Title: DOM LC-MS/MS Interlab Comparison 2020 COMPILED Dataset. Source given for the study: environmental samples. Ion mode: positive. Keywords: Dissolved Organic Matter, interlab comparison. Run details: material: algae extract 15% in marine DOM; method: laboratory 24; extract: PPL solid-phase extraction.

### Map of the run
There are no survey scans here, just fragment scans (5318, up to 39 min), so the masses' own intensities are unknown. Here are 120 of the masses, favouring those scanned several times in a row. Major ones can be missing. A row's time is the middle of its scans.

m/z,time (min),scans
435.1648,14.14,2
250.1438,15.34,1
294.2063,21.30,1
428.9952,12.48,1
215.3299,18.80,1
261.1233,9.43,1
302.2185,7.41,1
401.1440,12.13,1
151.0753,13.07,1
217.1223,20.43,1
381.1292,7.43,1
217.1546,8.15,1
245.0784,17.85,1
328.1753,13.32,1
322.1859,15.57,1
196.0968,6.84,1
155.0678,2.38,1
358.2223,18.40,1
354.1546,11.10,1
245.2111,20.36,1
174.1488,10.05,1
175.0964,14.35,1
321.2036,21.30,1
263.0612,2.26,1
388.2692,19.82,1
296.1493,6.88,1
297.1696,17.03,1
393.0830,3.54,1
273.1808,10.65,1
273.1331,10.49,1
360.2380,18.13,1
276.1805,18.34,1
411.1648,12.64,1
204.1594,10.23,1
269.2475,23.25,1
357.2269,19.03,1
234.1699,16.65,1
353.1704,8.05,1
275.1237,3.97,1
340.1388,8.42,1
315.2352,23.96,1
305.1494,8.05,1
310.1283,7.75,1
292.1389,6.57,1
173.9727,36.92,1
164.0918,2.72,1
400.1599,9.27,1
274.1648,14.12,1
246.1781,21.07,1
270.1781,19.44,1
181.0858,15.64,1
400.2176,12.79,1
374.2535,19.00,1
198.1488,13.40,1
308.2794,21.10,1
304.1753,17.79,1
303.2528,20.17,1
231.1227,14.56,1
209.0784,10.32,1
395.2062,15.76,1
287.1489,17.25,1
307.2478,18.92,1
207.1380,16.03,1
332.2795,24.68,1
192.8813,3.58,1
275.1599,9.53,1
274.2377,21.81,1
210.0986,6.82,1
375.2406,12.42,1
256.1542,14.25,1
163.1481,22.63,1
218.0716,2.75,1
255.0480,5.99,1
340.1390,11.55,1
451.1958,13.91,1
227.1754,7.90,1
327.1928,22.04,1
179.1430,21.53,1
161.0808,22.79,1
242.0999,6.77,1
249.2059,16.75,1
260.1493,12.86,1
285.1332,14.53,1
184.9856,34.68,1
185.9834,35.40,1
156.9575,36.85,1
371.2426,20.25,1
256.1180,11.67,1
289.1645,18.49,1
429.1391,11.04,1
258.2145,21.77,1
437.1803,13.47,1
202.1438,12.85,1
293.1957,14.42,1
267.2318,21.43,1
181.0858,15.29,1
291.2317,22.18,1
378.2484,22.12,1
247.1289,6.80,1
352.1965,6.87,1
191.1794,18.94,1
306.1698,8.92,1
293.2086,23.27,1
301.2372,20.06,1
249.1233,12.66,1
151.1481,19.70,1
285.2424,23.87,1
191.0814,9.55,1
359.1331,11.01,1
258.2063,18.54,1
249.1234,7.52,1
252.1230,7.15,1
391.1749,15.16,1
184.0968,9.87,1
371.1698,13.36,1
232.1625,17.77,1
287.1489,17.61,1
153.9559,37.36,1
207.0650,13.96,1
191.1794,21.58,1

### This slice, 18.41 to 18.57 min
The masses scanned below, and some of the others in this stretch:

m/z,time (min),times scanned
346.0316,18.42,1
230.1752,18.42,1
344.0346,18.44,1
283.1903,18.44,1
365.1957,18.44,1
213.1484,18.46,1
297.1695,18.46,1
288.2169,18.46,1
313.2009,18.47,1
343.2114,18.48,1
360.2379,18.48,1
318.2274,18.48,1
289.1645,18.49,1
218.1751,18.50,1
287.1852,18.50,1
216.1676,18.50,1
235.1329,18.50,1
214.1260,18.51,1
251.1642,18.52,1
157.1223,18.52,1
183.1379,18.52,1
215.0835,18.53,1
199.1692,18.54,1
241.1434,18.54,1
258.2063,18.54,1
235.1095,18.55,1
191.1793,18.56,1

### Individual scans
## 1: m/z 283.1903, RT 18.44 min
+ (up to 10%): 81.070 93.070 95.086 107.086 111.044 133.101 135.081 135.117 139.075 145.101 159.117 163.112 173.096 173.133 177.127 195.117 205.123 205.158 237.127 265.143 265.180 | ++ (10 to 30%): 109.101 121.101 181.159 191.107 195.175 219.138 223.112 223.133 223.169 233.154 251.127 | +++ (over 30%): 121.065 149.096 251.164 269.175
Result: Ion formula C16H27O4+; adduct and structure open.
Annotated peaks:
81.070: C6H9+
93.070: C7H9+ loss of C9H18O4
95.086: C7H11+ loss of C9H16O4
107.086: C8H11+ loss of C8H16O4
109.101: C8H13+ loss of C8H14O4
111.044: C6H7O2+ loss of C10H20O2
121.065: C8H9O+ loss of C8H18O3
121.101: C9H13+ loss of C7H14O4
133.101: C10H13+ loss of C6H14O4
135.081: C9H11O+ loss of C7H16O3
135.117: C10H15+ loss of C6H12O4
139.075: C8H11O2+ loss of C8H16O2
145.101: C11H13+
149.096: C10H13O+ loss of C6H14O3
163.112: C11H15O+ loss of C5H12O3
173.133: C13H17+
177.127: C12H17O+ loss of C4H10O3
181.159: C12H21O+ loss of C4H6O3
195.117: C15H15+
195.175: C13H23O+ loss of C3H4O3
205.123: C13H17O2+
205.158: C14H21O+ loss of C2H6O3
219.138: C14H19O2+
223.133: C13H19O3+ loss of C3H8O
223.169: C14H23O2+ loss of C2H4O2
233.154: C15H21O2+
251.164: C15H23O3+ loss of CH4O
265.180: C16H25O3+ loss of H2O
269.175: C15H25O4+ loss of CH2

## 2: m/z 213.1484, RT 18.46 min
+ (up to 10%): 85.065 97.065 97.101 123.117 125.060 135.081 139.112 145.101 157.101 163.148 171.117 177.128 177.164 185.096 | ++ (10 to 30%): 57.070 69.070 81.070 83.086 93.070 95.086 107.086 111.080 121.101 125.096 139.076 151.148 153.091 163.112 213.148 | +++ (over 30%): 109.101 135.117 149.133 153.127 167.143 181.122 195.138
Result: Ion formula C12H21O3+; adduct and structure open.
Annotated peaks:
57.070: C4H9+ loss of C8H12O3
69.070: C5H9+ loss of C7H12O3
81.070: C6H9+ loss of C6H12O3
83.086: C6H11+ loss of C6H10O3
85.065: C5H9O+ loss of C7H12O2
93.070: C7H9+ loss of C5H12O3
95.086: C7H11+ loss of C5H10O3
97.065: C6H9O+ loss of C6H12O2
97.101: C7H13+ loss of C5H8O3
107.086: C8H11+ loss of C4H10O3
109.101: C8H13+ loss of C4H8O3
111.080: C7H11O+ loss of C5H10O2
121.101: C9H13+ loss of C3H8O3
123.117: C9H15+ loss of C3H6O3
125.060: C7H9O2+ loss of C5H12O
125.096: C8H13O+ loss of C4H8O2
135.081: C9H11O+
135.117: C10H15+ loss of C2H6O3
139.076: C8H11O2+ loss of C4H10O
139.112: C9H15O+ loss of C3H6O2
145.101: C11H13+
149.133: C11H17+ loss of CH2O2 + H2O
151.148: C11H19+ loss of CH2O3
153.091: C9H13O2+ loss of C3H8O
153.127: C10H17O+ loss of C2H4O2
163.112: C11H15O+
167.143: C11H19O+ loss of CH2O2
177.128: C12H17O+ loss of 2 H2O
181.122: C11H17O2+ loss of CH4O
195.138: C12H19O2+ loss of H2O
213.148: C12H21O3+ precursor

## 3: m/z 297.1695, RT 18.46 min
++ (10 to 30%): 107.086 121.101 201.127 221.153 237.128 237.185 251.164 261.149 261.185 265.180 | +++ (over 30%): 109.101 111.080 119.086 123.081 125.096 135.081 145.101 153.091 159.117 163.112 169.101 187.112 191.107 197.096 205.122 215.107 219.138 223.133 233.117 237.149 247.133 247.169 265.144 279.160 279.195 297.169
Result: Likely formula C16H24O5 ([M+H]+, ion C16H25O5+).
Annotated peaks:
107.086: C8H11+ loss of C8H14O5
109.101: C8H13+ loss of C8H12O5
111.080: C7H11O+ loss of C9H14O4
119.086: C9H11+ loss of C7H14O5
121.101: C9H13+ loss of C7H12O5
123.081: C8H11O+ loss of C8H14O4
125.096: C8H13O+ loss of C8H12O4
135.081: C9H11O+ loss of C7H14O4
145.101: C11H13+ loss of C5H12O5
153.091: C9H13O2+ loss of C7H12O3
159.117: C12H15+ loss of C4H10O5
163.112: C11H15O+ loss of C5H10O4
169.101: C13H13+
187.112: C13H15O+
191.107: C12H15O2+ loss of C4H10O3
197.096: C14H13O+
201.127: C14H17O+
205.122: C13H17O2+ loss of C3H8O3
215.107: C14H15O2+
219.138: C14H19O2+ loss of C2H6O3
221.153: C14H21O2+ loss of C2H4O3
223.133: C13H19O3+ loss of C3H6O2
233.117: C14H17O3+
237.149: C14H21O3+ loss of C2H4O2
247.133: C15H19O3+
251.164: C15H23O3+ loss of CH2O2
261.149: C16H21O3+ loss of 2 H2O
265.144: C15H21O4+ loss of CH4O
279.160: C16H23O4+ loss of H2O
297.169: C16H25O5+ precursor

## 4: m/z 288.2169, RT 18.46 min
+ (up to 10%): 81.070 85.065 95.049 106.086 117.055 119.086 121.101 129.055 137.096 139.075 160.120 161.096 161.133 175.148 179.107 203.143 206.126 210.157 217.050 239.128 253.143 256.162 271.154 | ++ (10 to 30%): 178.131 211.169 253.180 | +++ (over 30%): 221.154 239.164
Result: Likely formula C15H26O4 ([M+NH4]+, ion C15H30NO4+).
Annotated peaks:
129.055: C6H9O3+ loss of C9H21NO
139.075: C8H11O2+
175.148: C13H19+
211.169: C13H23O2+ loss of C2H7NO2
221.154: C14H21O2+
239.164: C14H23O3+
253.180: C15H25O3+ loss of H2O + NH3

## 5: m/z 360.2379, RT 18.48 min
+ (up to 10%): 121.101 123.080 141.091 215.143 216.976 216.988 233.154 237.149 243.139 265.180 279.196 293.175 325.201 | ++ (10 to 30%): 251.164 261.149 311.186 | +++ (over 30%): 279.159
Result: Likely formula C18H30O6 ([M+NH4]+, ion C18H34NO6+).
Annotated peaks:
123.080: C8H11O+
215.143: C15H19O+
233.154: C15H21O2+
243.139: C16H19O2+
251.164: C15H23O3+
261.149: C16H21O3+
279.159: C16H23O4+
293.175: C17H25O4+
311.186: C17H27O5+

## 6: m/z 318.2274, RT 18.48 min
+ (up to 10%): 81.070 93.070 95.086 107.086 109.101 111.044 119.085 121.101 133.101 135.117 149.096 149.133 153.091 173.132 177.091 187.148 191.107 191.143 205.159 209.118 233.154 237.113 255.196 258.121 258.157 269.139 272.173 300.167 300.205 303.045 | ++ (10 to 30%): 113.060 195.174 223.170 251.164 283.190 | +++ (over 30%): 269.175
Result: Likely formula C16H28O5 ([M+NH4]+, ion C16H32NO5+).
Annotated peaks:
95.086: C7H11+
111.044: C6H7O2+
113.060: C6H9O2+
119.085: C9H11+
121.101: C9H13+
149.096: C10H13O+
149.133: C11H17+
187.148: C14H19+
191.143: C13H19O+
195.174: C13H23O+ loss of C3H9NO4
205.159: C14H21O+
223.170: C14H23O2+
233.154: C15H21O2+
251.164: C15H23O3+
255.196: C15H27O3+ loss of CH5NO2
269.175: C15H25O4+
283.190: C16H27O4+ loss of H2O + NH3

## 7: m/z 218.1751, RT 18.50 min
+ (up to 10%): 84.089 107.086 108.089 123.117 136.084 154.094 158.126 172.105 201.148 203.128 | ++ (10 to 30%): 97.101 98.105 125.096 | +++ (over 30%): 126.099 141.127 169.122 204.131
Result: Likely formula C11H20O3 ([M+NH4]+, ion C11H24NO3+). Class: Fatty Acyls.
Annotated peaks:
97.101: C7H13+ loss of C4H11NO3
125.096: C8H13O+
141.127: C9H17O+ loss of C2H7NO2
169.122: C10H17O2+
201.148: C11H21O3+ loss of NH3

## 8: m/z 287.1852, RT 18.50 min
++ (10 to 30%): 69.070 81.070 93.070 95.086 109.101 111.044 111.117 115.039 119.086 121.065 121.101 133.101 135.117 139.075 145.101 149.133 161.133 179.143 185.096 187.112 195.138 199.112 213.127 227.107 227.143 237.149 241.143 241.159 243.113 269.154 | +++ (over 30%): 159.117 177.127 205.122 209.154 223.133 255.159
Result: Likely formula C15H26O5 ([M+H]+, ion C15H27O5+).
Annotated peaks:
69.070: C5H9+
81.070: C6H9+
93.070: C7H9+ loss of C8H18O5
95.086: C7H11+ loss of C8H16O5
109.101: C8H13+ loss of C7H14O5
111.044: C6H7O2+ loss of C9H20O3
111.117: C8H15+ loss of C7H12O5
115.039: C5H7O3+ loss of C10H20O2
119.086: C9H11+
121.065: C8H9O+
121.101: C9H13+ loss of C6H14O5
133.101: C10H13+
135.117: C10H15+ loss of C5H12O5
139.075: C8H11O2+ loss of C7H16O3
145.101: C11H13+
149.133: C11H17+ loss of C4H10O5
159.117: C12H15+
161.133: C12H17+
177.127: C12H17O+
179.143: C12H19O+ loss of C3H8O4
185.096: C13H13O+
187.112: C13H15O+
195.138: C12H19O2+ loss of C3H8O3
199.112: C14H15O+
205.122: C13H17O2+
209.154: C13H21O2+ loss of C2H6O3
223.133: C13H19O3+
237.149: C14H21O3+
241.143: C13H21O4+ loss of C2H6O
255.159: C14H23O4+ loss of CH4O

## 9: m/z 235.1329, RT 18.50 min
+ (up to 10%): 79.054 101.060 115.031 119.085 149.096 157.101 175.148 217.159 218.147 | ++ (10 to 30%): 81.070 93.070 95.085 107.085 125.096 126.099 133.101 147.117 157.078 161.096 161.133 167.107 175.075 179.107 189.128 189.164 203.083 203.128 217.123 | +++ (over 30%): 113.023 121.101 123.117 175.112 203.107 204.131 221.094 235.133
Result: Ion formula C14H19O3+; adduct and structure open.
Annotated peaks:
79.054: C6H7+ loss of C8H12O3
81.070: C6H9+ loss of C8H10O3
93.070: C7H9+ loss of C7H10O3
95.085: C7H11+ loss of C7H8O3
101.060: C5H9O2+ loss of C9H10O
107.085: C8H11+ loss of C6H8O3
113.023: C5H5O3+ loss of C9H14
119.085: C9H11+ loss of C5H8O3
121.101: C9H13+ loss of C5H6O3
123.117: C9H15+ loss of C5H4O3
125.096: C8H13O+ loss of C6H6O2
133.101: C10H13+ loss of C4H6O3
147.117: C11H15+ loss of C3H4O3
149.096: C10H13O+ loss of C4H6O2
157.101: C12H13+ loss of C2H6O3
161.096: C11H13O+ loss of C3H6O2
161.133: C12H17+ loss of C2H2O3
167.107: C10H15O2+ loss of C4H4O
175.075: C11H11O2+ loss of C3H8O
175.112: C12H15O+ loss of C2H4O2
179.107: C11H15O2+ loss of C3H4O
189.128: C13H17O+ loss of CH2O2
203.107: C13H15O2+ loss of CH4O
217.123: C14H17O2+ loss of H2O
235.133: C14H19O3+ precursor

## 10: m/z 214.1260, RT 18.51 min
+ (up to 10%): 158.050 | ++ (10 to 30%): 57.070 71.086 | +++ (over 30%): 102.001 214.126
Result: Octhilinone, CCCCCCCCn1sccc1=O; C11H19NOS, [M+H]+. No standard was run.
Annotated peaks:
57.070: C4H9+ loss of C7H11NOS
71.086: C5H11+ loss of C6H9NOS
102.001: C3H4NOS+ loss of C8H16
214.126: C11H20NOS+ precursor
Chance of each structure for C11H19NOS [M+H]+:
Octhilinone, CCCCCCCCn1sccc1=O: 0.96
not listed: 0.04

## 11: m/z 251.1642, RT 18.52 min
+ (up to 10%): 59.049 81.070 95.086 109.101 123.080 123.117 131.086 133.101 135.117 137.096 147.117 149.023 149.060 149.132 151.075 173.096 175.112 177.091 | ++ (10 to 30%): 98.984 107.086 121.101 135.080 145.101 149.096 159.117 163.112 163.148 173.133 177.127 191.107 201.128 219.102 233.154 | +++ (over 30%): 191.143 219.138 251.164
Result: Ion formula C15H23O3+; adduct and structure open.
Annotated peaks:
59.049: C3H7O+ loss of C12H16O2
81.070: C6H9+ loss of C9H14O3
95.086: C7H11+ loss of C8H12O3
107.086: C8H11+ loss of C7H12O3
109.101: C8H13+ loss of C7H10O3
121.101: C9H13+ loss of C6H10O3
123.080: C8H11O+ loss of C7H12O2
123.117: C9H15+ loss of C6H8O3
131.086: C10H11+ loss of C5H12O3
133.101: C10H13+ loss of C5H10O3
135.080: C9H11O+ loss of C6H12O2
135.117: C10H15+ loss of C5H8O3
137.096: C9H13O+ loss of C6H10O2
145.101: C11H13+ loss of C4H10O3
147.117: C11H15+ loss of C4H8O3
149.060: C9H9O2+ loss of C6H14O
149.096: C10H13O+ loss of C5H10O2
149.132: C11H17+ loss of C4H6O3
151.075: C9H11O2+ loss of C6H12O
159.117: C12H15+ loss of C3H8O3
163.112: C11H15O+ loss of C4H8O2
163.148: C12H19+ loss of C3H4O3
173.096: C12H13O+
173.133: C13H17+ loss of C2H6O3
175.112: C12H15O+ loss of C3H8O2
177.091: C11H13O2+ loss of C4H10O
177.127: C12H17O+ loss of C3H6O2
191.107: C12H15O2+ loss of C3H8O
191.143: C13H19O+ loss of C2H4O2
201.128: C14H17O+
219.138: C14H19O2+ loss of CH4O
233.154: C15H21O2+ loss of H2O
251.164: C15H23O3+ precursor

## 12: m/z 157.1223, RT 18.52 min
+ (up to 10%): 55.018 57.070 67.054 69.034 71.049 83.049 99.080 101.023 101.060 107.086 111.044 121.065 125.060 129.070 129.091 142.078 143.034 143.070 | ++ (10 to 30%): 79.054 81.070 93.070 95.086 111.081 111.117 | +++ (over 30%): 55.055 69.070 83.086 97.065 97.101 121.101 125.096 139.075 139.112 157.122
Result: Ion formula C9H17O2+; adduct and structure open.
Annotated peaks:
55.055: C4H7+ loss of C5H10O2
57.070: C4H9+ loss of C5H8O2
67.054: C5H7+ loss of C4H10O2
69.034: C4H5O+ loss of C5H12O
69.070: C5H9+ loss of C4H8O2
79.054: C6H7+
81.070: C6H9+ loss of C3H8O2
83.049: C5H7O+ loss of C4H10O
83.086: C6H11+ loss of C3H6O2
93.070: C7H9+
95.086: C7H11+ loss of C2H6O2
97.065: C6H9O+ loss of C3H8O
97.101: C7H13+ loss of C2H4O2
99.080: C6H11O+ loss of C3H6O
101.060: C5H9O2+ loss of C4H8
107.086: C8H11+
111.081: C7H11O+ loss of C2H6O
111.117: C8H15+ loss of CH2O2
121.101: C9H13+ loss of 2 H2O
125.096: C8H13O+ loss of CH4O
129.091: C7H13O2+ loss of C2H4
139.112: C9H15O+ loss of H2O
157.122: C9H17O2+ precursor

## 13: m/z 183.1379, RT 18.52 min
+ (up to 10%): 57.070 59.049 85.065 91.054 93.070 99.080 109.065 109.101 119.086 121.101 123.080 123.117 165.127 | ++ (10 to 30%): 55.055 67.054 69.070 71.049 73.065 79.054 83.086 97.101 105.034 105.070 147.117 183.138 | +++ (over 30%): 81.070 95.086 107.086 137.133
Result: Ion formula C11H19O2+; adduct and structure open.
Annotated peaks:
55.055: C4H7+ loss of C7H12O2
67.054: C5H7+ loss of C6H12O2
69.070: C5H9+ loss of C6H10O2
71.049: C4H7O+ loss of C7H12O
73.065: C4H9O+ loss of C7H10O
79.054: C6H7+ loss of C5H12O2
81.070: C6H9+ loss of C5H10O2
83.086: C6H11+ loss of C5H8O2
85.065: C5H9O+ loss of C6H10O
91.054: C7H7+
93.070: C7H9+ loss of C4H10O2
95.086: C7H11+ loss of C4H8O2
97.101: C7H13+ loss of C4H6O2
105.070: C8H9+
107.086: C8H11+ loss of C3H8O2
109.101: C8H13+ loss of C3H6O2
119.086: C9H11+
121.101: C9H13+ loss of C2H6O2
123.080: C8H11O+ loss of C3H8O
123.117: C9H15+ loss of C2H4O2
137.133: C10H17+ loss of CH2O2
147.117: C11H15+ loss of 2 H2O
165.127: C11H17O+ loss of H2O
183.138: C11H19O2+ precursor

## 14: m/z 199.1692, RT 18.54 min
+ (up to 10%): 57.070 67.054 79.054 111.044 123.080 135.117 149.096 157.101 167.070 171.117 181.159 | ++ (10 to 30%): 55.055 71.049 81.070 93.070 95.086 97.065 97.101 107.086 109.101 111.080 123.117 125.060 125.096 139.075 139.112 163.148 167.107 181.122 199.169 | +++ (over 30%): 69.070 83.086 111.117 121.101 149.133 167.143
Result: Ion formula C12H23O2+; adduct and structure open.
Annotated peaks:
55.055: C4H7+ loss of C8H16O2
57.070: C4H9+ loss of C8H14O2
67.054: C5H7+ loss of C7H16O2
69.070: C5H9+ loss of C7H14O2
71.049: C4H7O+ loss of C8H16O
79.054: C6H7+
81.070: C6H9+ loss of C6H14O2
83.086: C6H11+ loss of C6H12O2
93.070: C7H9+
95.086: C7H11+ loss of C5H12O2
97.065: C6H9O+ loss of C6H14O
97.101: C7H13+ loss of C5H10O2
107.086: C8H11+
109.101: C8H13+ loss of C4H10O2
111.080: C7H11O+ loss of C5H12O
111.117: C8H15+ loss of C4H8O2
121.101: C9H13+
123.117: C9H15+ loss of C3H8O2
125.096: C8H13O+ loss of C4H10O
135.117: C10H15+
139.112: C9H15O+ loss of C3H8O
149.133: C11H17+
163.148: C12H19+ loss of 2 H2O
167.143: C11H19O+ loss of CH4O
181.159: C12H21O+ loss of H2O
199.169: C12H23O2+ precursor

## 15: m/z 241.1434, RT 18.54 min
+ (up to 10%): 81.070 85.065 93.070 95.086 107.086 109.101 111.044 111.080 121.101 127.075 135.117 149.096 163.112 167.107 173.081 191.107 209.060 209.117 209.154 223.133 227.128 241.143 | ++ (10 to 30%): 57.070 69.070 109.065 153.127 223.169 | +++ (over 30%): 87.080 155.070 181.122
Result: Tentative composition C13H21O4+.
Annotated peaks:
57.070: C4H9+ loss of C9H12O4
69.070: C5H9+ loss of C8H12O4
81.070: C6H9+ loss of C7H12O4
87.080: C5H11O+ loss of C8H10O3
95.086: C7H11+ loss of C6H10O4
107.086: C8H11+ loss of C5H10O4
109.065: C7H9O+ loss of C6H12O3
111.080: C7H11O+ loss of C6H10O3
121.101: C9H13+ loss of C4H8O4
127.075: C7H11O2+ loss of C6H10O2
135.117: C10H15+ loss of C3H6O4
149.096: C10H13O+ loss of C3H8O3
153.127: C10H17O+ loss of C3H4O3
155.070: C8H11O3+ loss of C5H10O
163.112: C11H15O+ loss of C2H6O3
181.122: C11H17O2+ loss of C2H4O2
191.107: C12H15O2+
209.117: C12H17O3+ loss of CH4O
227.128: C12H19O4+ loss of CH2
241.143: C13H21O4+ precursor

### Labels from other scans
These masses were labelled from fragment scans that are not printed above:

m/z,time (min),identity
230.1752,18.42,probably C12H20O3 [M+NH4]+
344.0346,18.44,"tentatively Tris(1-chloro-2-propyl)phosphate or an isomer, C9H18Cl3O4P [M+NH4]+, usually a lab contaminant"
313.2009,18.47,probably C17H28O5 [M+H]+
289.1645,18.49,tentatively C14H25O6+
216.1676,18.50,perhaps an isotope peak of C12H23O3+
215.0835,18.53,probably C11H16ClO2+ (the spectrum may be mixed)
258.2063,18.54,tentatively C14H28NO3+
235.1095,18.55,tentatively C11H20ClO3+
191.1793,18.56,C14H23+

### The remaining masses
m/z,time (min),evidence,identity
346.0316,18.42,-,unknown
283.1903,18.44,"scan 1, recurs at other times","C16H27O4+ (perhaps background, or a peak's tail)"
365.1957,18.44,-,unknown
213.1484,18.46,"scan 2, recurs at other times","C12H21O3+ (perhaps background, or a peak's tail)"
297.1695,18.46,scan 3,probably C16H24O5 [M+H]+
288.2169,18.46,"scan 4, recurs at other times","probably C15H26O4 [M+NH4]+ (perhaps background, or a peak's tail)"
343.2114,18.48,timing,probably [M+H]+ of the molecule that gives 360.2379 (C18H30O6)
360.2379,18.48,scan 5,probably C18H30O6 [M+NH4]+
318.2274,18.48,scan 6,probably C16H28O5 [M+NH4]+
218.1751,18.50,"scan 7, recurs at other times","probably C11H20O3 [M+NH4]+ (perhaps background, or a peak's tail)"
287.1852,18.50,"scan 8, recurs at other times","probably C15H26O5 [M+H]+ (perhaps background, or a peak's tail)"
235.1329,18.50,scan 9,C14H19O3+
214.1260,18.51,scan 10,"Octhilinone, C11H19NOS [M+H]+, usually a lab contaminant"
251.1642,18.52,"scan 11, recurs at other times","C15H23O3+ (perhaps background, or a peak's tail)"
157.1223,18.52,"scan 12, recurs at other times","C9H17O2+ (perhaps background, or a peak's tail)"
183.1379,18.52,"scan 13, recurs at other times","C11H19O2+ (perhaps background, or a peak's tail)"
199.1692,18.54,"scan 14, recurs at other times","C12H23O2+ (perhaps background, or a peak's tail)"
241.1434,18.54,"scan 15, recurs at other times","tentatively C13H21O4+ (perhaps background, or a peak's tail)"

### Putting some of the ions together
- At 18.48 min, 2 masses probably come from one molecule, C18H30O6: 360.2379 [M+NH4]+ and 343.2114 [M+H]+.